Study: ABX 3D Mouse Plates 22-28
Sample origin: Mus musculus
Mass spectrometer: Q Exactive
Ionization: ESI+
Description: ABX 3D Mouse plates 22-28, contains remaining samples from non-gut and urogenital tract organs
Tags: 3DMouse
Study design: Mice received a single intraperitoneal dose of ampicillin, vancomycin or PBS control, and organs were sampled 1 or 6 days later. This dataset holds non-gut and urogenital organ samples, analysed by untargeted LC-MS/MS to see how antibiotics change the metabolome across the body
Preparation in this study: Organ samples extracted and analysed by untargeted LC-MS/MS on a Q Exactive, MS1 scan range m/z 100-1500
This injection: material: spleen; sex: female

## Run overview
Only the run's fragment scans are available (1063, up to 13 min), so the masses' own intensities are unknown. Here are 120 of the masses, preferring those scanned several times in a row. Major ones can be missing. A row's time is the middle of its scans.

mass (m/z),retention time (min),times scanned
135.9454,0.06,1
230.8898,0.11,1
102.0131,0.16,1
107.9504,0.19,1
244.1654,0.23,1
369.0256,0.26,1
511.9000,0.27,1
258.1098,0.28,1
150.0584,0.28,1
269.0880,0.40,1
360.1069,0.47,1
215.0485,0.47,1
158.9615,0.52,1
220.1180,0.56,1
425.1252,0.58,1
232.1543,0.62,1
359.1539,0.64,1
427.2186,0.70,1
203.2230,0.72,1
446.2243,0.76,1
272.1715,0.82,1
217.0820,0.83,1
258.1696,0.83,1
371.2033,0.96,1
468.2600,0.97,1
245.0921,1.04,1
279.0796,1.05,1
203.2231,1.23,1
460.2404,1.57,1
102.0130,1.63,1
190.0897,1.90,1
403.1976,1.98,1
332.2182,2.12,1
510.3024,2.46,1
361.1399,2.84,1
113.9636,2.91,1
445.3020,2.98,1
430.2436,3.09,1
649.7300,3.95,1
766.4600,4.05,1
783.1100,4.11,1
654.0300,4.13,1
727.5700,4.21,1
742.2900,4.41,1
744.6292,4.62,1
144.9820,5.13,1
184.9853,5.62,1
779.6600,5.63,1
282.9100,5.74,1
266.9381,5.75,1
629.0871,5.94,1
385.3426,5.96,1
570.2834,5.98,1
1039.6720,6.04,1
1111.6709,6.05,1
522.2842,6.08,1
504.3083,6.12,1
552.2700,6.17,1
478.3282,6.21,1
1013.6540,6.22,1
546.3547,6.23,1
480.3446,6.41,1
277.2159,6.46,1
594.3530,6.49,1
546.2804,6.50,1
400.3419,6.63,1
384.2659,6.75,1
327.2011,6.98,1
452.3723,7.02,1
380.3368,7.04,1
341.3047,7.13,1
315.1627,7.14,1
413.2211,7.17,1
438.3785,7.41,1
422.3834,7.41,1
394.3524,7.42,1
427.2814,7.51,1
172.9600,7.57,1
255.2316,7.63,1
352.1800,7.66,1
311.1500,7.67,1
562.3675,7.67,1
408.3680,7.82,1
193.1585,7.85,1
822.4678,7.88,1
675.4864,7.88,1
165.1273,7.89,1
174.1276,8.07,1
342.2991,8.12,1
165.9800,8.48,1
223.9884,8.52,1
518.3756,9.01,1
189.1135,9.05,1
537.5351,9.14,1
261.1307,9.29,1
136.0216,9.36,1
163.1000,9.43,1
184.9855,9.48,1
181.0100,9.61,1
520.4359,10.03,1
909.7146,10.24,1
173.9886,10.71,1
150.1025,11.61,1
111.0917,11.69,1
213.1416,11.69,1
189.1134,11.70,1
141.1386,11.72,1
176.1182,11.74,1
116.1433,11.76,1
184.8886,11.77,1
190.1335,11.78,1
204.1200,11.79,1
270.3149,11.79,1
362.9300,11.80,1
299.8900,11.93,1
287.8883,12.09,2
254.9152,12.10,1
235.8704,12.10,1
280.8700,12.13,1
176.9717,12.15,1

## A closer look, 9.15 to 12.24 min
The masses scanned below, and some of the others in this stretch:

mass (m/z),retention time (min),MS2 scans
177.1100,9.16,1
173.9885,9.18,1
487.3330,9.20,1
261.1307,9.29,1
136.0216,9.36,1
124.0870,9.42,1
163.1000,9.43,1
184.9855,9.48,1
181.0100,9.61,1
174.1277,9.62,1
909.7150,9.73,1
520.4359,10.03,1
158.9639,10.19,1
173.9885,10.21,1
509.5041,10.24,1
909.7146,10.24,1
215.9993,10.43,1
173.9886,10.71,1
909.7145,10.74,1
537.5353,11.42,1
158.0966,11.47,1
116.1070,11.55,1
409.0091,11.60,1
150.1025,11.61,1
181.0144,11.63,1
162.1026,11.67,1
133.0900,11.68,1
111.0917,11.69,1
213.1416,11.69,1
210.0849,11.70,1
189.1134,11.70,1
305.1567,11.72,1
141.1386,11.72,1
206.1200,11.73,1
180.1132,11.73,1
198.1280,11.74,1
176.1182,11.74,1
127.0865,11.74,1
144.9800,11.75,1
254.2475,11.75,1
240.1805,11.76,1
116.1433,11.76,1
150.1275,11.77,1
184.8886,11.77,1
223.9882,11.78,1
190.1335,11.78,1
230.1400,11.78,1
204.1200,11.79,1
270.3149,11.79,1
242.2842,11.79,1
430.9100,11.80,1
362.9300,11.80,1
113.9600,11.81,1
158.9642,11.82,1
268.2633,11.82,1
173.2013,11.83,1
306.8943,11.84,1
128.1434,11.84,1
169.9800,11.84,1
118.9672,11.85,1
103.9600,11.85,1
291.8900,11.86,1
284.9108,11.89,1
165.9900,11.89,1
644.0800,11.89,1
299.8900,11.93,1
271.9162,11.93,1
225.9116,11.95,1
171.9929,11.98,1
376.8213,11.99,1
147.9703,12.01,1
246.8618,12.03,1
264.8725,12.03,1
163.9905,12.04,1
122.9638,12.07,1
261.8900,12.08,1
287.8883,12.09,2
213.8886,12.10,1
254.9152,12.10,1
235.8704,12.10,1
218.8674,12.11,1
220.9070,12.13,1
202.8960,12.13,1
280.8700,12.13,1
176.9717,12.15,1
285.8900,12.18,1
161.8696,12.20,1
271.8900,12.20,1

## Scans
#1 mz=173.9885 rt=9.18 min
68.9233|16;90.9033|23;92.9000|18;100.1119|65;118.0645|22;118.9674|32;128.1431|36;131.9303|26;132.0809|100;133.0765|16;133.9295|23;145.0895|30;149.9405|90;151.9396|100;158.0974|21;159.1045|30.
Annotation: Likely inorganic or metal-containing ion. Confidence 0.80.

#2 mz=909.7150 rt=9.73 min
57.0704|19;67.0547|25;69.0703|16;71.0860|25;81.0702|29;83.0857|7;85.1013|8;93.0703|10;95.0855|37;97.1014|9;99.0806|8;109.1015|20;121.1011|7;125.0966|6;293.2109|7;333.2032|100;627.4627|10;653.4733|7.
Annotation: Tentative composition C55H98NaO8+.
Fragment ions: 57.0704 = C4H9+; 67.0547 = C5H7+; 69.0703 = C5H9+; 71.0860 = C5H11+; 81.0702 = C6H9+; 83.0857 = C6H11+; 85.1013 = C6H13+; 93.0703 = C7H9+; 95.0855 = C7H11+; 97.1014 = C7H13+; 99.0806 = C6H11O+; 109.1015 = C8H13+; 121.1011 = C9H13+; 125.0966 = C8H13O+; 293.2109 = C18H29O3+; 333.2032 = C18H30NaO4+; 627.4627 = C39H63O6+; 653.4733 = C39H66NaO6+

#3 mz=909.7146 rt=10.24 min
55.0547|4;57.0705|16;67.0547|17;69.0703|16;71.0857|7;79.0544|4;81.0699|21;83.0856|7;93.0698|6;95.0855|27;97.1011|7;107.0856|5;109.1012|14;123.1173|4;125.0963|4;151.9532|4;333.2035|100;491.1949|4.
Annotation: Tentative composition C55H98NaO8+.
Fragment ions: 57.0705 = C4H9+; 67.0547 = C5H7+; 69.0703 = C5H9+; 71.0857 = C5H11+; 79.0544 = C6H7+; 81.0699 = C6H9+; 83.0856 = C6H11+; 93.0698 = C7H9+; 95.0855 = C7H11+; 97.1011 = C7H13+; 107.0856 = C8H11+; 109.1012 = C8H13+; 123.1173 = C9H15+; 333.2035 = C18H30NaO4+

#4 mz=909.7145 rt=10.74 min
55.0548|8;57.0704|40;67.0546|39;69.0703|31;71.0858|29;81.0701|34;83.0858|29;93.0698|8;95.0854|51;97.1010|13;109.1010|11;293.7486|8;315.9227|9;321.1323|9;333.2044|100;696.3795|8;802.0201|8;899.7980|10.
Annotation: Tentative composition C55H98NaO8+.
Fragment ions: 55.0548 = C4H7+; 57.0704 = C4H9+; 67.0546 = C5H7+; 69.0703 = C5H9+; 71.0858 = C5H11+; 81.0701 = C6H9+; 83.0858 = C6H11+; 93.0698 = C7H9+; 95.0854 = C7H11+; 97.1010 = C7H13+; 109.1010 = C8H13+; 321.1323 = C17H21O6+; 333.2044 = C18H30NaO4+

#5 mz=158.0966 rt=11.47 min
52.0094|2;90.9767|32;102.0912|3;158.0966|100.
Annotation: Likely inorganic or metal-containing ion. A better scan would help confirm this. Confidence 0.77.

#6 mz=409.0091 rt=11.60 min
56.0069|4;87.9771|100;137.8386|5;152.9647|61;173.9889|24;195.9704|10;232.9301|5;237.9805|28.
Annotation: Likely inorganic or metal-containing ion. Confidence 0.80.

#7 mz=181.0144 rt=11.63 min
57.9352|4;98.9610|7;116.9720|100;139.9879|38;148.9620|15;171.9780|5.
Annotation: Likely inorganic or metal-containing ion. Confidence 0.80.

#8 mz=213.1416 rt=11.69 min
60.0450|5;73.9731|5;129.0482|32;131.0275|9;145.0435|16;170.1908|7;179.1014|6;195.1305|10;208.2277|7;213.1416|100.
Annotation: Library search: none. No confident formula. Neutral losses: H2O to 195.1305.

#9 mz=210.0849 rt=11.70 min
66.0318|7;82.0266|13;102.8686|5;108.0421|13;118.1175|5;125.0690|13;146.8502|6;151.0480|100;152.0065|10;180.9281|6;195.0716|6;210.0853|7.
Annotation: Tentative composition C7H13N3NaO3+. Confidence 0.77.
Candidates for C7H13N3O3 [M+Na]+, with the chance of each: 0.17 CC(=O)NC(=O)NC(C)NC(C)=O (in silico); 0.83 none of these
Fragment ions: 66.0318 = C2H5NNa+ (loss of C5H8N2O3); 82.0266 = C2H5NNaO+ (loss of C5H8N2O2); 108.0421 = C4H7NNaO+ (loss of C3H6N2O2); 125.0690 = C4H10N2NaO+ (loss of C3H3NO2); 151.0480 = C5H8N2NaO2+ (loss of C2H5NO); 152.0065 = C3H3N3NaO3+ (loss of C4H10); 210.0853 = C7H13N3NaO3+ (precursor)

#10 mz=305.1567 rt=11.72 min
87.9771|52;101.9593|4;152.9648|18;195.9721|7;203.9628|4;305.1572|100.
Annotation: [M+Na]+ of C12H26O7; best candidate, uncertain: Hexaethylene glycol, OCCOCCOCCOCCOCCOCCO. Confidence 0.58. Class: Organooxygen compounds. This ion alone may not settle the call.

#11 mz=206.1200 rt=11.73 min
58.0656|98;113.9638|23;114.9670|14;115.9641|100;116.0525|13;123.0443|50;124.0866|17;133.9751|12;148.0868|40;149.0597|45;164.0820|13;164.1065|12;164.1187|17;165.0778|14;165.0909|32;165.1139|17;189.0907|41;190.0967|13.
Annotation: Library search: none. No confident formula. By mass alone: 58.0656 C3H8N+.

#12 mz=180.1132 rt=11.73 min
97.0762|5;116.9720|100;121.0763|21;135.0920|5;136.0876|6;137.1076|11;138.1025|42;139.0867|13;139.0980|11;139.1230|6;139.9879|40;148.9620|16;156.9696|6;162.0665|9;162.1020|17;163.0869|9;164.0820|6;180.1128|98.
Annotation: Composition C9H14N3O+; not identified further. A better scan would help confirm this.

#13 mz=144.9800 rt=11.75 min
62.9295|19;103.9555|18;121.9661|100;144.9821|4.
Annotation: Likely inorganic or metal-containing ion. A better scan would help confirm this. Confidence 0.78.

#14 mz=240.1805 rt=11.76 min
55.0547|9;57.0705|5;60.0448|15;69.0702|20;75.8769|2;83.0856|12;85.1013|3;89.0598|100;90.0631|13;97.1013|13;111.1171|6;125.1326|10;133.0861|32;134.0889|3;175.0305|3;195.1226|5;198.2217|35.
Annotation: [M+NH4]+ of C10H22O5; best candidate, uncertain: 3,6,9,12-Tetraoxatetradecan-1-ol, CCOCCOCCOCCOCCO. Confidence 0.54.
Candidates for C10H22O5 [M+NH4]+, with the chance of each: 0.54 3,6,9,12-Tetraoxatetradecan-1-ol, CCOCCOCCOCCOCCO; 0.46 none of these
Fragment ions: 55.0547 = C4H7+; 57.0705 = C4H9+; 69.0702 = C5H9+; 83.0856 = C6H11+; 89.0598 = C4H9O2+; 97.1013 = C7H13+; 111.1171 = C8H15+; 125.1326 = C9H17+; 195.1226 = C8H19O5+ (loss of C2H7N)

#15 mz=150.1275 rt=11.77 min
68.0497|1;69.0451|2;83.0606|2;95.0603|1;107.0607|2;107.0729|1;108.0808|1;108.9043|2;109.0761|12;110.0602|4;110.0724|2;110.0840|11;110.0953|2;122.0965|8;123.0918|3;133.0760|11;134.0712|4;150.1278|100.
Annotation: Composition C10H16N+; not identified further.

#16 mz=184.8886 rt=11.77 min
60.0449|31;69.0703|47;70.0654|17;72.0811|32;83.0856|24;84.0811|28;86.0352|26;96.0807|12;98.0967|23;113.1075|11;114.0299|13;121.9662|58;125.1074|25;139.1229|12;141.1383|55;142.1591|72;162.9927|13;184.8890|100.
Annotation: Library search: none. No confident formula.

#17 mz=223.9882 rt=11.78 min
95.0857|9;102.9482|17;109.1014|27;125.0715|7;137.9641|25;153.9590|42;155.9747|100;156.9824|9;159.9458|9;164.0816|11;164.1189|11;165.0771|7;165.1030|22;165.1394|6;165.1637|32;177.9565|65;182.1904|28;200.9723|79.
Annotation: Likely inorganic or metal-containing ion. Confidence 0.80.

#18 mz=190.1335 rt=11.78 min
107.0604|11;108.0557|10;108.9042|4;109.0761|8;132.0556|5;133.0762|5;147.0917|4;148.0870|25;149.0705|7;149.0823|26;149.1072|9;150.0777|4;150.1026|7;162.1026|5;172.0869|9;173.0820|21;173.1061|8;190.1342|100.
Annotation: Tentative composition C11H16N3+. A better scan would help confirm this. Confidence 0.83.
Fragment ions: 107.0604 = C6H7N2+ (loss of C5H9N); 108.0557 = C5H6N3+ (loss of C6H10); 109.0761 = C6H9N2+ (loss of C5H7N); 132.0556 = C7H6N3+ (loss of C4H10); 133.0762 = C8H9N2+ (loss of C3H7N); 147.0917 = C9H11N2+ (loss of C2H5N); 148.0870 = C8H10N3+ (loss of C3H6); 149.1072 = C9H13N2+ (loss of C2H3N); 150.1026 = C8H12N3+ (loss of C3H4); 162.1026 = C9H12N3+ (loss of C2H4); 190.1342 = C11H16N3+ (precursor)

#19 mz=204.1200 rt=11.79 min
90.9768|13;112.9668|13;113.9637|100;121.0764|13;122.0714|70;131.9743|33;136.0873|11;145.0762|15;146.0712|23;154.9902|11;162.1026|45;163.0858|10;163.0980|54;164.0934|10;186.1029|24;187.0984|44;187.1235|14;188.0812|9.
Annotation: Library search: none. No confident formula.

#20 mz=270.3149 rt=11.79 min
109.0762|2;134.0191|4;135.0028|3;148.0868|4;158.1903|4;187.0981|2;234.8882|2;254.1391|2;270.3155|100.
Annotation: Tentative composition C18H40N+. A better scan would help confirm this.

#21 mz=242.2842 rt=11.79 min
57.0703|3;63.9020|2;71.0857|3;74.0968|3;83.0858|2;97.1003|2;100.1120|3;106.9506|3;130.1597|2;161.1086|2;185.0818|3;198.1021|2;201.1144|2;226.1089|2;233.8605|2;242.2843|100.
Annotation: Composition C16H36N+; not identified further. Confidence 0.92. Class: Organonitrogen compounds.
Fragment ions: 57.0703 = C4H9+ (loss of C12H27N); 71.0857 = C5H11+ (loss of C11H25N); 74.0968 = C4H12N+ (loss of C12H24); 83.0858 = C6H11+; 97.1003 = C7H13+; 100.1120 = C6H14N+ (loss of C10H22); 130.1597 = C8H20N+ (loss of C8H16); 242.2843 = C16H36N+ (precursor)

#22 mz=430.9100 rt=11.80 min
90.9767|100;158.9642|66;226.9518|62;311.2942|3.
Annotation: Likely salt cluster ion. Confidence 0.80.

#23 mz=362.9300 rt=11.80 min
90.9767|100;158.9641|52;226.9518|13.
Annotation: Likely salt cluster ion. Confidence 0.97.

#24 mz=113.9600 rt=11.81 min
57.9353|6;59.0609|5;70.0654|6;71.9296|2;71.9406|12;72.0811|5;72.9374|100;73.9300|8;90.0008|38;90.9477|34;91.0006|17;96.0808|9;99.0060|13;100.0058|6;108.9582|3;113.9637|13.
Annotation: Likely inorganic or metal-containing ion. A better scan would help confirm this. Confidence 0.78.

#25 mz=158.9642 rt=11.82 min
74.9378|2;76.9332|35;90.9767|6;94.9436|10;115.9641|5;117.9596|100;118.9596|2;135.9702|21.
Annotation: Likely salt cluster ion. Confidence 0.80.

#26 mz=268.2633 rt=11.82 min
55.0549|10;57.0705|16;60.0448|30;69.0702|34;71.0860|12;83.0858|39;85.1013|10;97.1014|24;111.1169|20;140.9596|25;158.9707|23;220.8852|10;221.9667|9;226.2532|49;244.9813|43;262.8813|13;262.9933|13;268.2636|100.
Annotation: Likely formula C17H33NO ([M+H]+, ion C17H34NO+). Confidence 0.77.
Candidates for C17H33NO [M+H]+, with the chance of each: 0.26 N-[(E)-pentadec-2-enyl]acetamide, CCCCCCCCCCCCC=CCNC(C)=O; 0.74 none of these
Fragment ions: 55.0549 = C4H7+; 57.0705 = C4H9+; 60.0448 = C2H6NO+; 69.0702 = C5H9+ (loss of C12H25NO); 71.0860 = C5H11+ (loss of C12H23NO); 83.0858 = C6H11+ (loss of C11H23NO); 85.1013 = C6H13+ (loss of C11H21NO); 97.1014 = C7H13+ (loss of C10H21NO); 111.1169 = C8H15+ (loss of C9H19NO); 226.2532 = C15H32N+ (loss of C2H2O); 268.2636 = C17H34NO+ (precursor)

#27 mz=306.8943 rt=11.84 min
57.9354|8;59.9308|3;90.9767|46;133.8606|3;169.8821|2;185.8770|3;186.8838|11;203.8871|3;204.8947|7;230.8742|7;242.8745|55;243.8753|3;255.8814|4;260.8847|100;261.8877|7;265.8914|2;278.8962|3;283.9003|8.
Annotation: Likely inorganic or metal-containing ion. Confidence 0.80.

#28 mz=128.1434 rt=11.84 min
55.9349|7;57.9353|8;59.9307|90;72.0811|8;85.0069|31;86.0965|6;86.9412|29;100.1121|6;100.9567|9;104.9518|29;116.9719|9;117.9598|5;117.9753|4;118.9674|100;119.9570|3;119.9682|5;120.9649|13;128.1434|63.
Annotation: Tentative composition C8H18N+. Much of the strong signal is not assigned to this ion.

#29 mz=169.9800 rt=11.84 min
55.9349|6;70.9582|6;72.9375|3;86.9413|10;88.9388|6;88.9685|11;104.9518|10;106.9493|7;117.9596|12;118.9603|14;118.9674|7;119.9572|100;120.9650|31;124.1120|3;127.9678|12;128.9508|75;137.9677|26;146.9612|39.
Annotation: Likely inorganic or metal-containing ion. Confidence 0.80.

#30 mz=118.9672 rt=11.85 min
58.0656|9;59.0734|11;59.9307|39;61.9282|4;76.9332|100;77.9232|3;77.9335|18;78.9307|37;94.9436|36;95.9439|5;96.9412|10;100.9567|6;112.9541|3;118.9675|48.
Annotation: Likely inorganic or metal-containing ion. Confidence 0.80.

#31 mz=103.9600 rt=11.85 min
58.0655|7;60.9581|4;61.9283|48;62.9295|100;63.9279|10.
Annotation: Likely inorganic or metal-containing ion. Confidence 0.80.

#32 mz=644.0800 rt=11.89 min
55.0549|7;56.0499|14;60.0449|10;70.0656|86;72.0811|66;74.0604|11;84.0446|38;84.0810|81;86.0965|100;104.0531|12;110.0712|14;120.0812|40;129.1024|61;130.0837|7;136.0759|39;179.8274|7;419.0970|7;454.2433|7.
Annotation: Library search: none. No confident formula. By mass alone: 136.0759 C8H10NO+, 129.1024 C6H13N2O+, 120.0812 C8H10N+, 110.0712 C5H8N3+, 86.0965 C5H12N+, 84.0810 C5H10N+, 84.0446 C4H6NO+, 74.0604 C3H8NO+, 72.0811 C4H10N+, 70.0656 C4H8N+, 60.0449 C2H6NO+, 56.0499 C3H6N+.

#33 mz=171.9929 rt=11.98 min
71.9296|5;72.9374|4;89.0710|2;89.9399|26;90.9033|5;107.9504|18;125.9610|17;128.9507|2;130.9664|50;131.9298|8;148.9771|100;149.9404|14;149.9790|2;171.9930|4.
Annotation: Likely inorganic or metal-containing ion. Confidence 0.80.

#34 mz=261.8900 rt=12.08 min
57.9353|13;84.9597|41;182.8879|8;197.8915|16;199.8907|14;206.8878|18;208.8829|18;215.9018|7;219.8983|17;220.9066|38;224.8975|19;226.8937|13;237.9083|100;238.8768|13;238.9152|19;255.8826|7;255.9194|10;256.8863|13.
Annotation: Likely inorganic or metal-containing ion. Confidence 0.80.

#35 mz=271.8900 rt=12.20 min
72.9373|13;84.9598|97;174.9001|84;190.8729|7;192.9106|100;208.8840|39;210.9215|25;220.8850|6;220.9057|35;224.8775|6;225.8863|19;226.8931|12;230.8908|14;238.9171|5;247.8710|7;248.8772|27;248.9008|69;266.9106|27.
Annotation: Likely inorganic or metal-containing ion. Confidence 0.80.

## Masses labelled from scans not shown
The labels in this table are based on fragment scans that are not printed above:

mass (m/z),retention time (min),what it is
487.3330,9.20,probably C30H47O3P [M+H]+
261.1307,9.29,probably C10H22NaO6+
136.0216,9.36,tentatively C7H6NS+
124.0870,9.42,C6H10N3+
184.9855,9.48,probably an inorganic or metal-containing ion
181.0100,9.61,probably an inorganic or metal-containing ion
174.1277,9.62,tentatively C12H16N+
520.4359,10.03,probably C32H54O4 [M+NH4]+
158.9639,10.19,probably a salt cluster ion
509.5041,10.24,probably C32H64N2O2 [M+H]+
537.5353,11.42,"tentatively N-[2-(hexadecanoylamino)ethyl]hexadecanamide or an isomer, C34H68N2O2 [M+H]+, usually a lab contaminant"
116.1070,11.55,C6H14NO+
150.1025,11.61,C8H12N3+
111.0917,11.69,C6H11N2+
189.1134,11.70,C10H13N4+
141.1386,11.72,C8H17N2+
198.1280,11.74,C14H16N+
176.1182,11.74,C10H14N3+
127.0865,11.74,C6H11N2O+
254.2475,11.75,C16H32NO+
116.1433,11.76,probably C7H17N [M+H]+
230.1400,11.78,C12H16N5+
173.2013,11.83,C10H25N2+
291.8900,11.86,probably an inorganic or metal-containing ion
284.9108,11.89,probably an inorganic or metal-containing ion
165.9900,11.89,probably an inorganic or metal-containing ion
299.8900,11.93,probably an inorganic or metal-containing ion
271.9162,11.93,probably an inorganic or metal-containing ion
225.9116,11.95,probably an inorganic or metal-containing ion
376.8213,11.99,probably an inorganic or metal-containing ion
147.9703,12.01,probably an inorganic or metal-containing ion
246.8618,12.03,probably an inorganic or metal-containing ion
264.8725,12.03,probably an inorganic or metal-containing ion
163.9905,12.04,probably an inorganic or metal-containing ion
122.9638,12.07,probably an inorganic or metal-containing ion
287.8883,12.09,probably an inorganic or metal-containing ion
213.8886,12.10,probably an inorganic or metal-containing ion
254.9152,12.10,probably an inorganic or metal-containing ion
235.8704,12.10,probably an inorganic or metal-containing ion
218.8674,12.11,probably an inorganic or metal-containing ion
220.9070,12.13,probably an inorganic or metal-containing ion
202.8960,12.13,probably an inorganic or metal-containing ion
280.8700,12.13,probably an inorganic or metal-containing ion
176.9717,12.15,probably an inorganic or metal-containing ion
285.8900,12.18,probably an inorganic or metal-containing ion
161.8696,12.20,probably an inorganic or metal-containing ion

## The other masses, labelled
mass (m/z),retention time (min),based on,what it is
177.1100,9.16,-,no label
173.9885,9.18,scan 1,probably an inorganic or metal-containing ion
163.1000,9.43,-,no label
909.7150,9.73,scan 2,tentatively C55H98NaO8+
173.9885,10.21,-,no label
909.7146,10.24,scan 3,tentatively C55H98NaO8+
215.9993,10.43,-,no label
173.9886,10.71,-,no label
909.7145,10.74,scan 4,tentatively C55H98NaO8+
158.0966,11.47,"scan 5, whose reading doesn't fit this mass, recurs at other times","no label (perhaps background, or a peak's tail)"
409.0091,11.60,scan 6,probably an inorganic or metal-containing ion
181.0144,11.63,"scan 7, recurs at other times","probably an inorganic or metal-containing ion (perhaps background, or a peak's tail)"
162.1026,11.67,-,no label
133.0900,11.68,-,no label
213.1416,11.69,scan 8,no label
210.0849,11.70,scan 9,tentatively C7H13N3NaO3+
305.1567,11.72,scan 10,"tentatively Hexaethylene glycol, C12H26O7 [M+Na]+, usually a lab contaminant"
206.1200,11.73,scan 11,no label
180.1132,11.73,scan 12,probably C9H14N3O+
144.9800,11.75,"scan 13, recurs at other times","probably an inorganic or metal-containing ion (perhaps background, or a peak's tail)"
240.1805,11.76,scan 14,"tentatively 3,6,9,12-Tetraoxatetradecan-1-ol, C10H22O5 [M+NH4]+, usually a lab contaminant"
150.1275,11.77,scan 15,probably C10H16N+
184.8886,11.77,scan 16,no label
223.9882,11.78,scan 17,probably an inorganic or metal-containing ion
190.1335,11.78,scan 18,tentatively C11H16N3+
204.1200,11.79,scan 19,no label
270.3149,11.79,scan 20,tentatively C18H40N+
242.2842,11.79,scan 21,C16H36N+
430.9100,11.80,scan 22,probably a salt cluster ion
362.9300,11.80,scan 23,probably a salt cluster ion
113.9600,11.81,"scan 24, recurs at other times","probably an inorganic or metal-containing ion (perhaps background, or a peak's tail)"
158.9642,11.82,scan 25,probably a salt cluster ion
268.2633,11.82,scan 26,probably C17H33NO [M+H]+
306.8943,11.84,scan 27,probably an inorganic or metal-containing ion
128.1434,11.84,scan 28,tentatively C8H18N+ (the spectrum may be mixed)
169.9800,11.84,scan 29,probably an inorganic or metal-containing ion
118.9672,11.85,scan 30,probably an inorganic or metal-containing ion
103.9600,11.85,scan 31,probably an inorganic or metal-containing ion
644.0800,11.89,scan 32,no label
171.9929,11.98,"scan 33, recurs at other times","probably an inorganic or metal-containing ion (perhaps background, or a peak's tail)"
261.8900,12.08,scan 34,probably an inorganic or metal-containing ion
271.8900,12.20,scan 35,probably an inorganic or metal-containing ion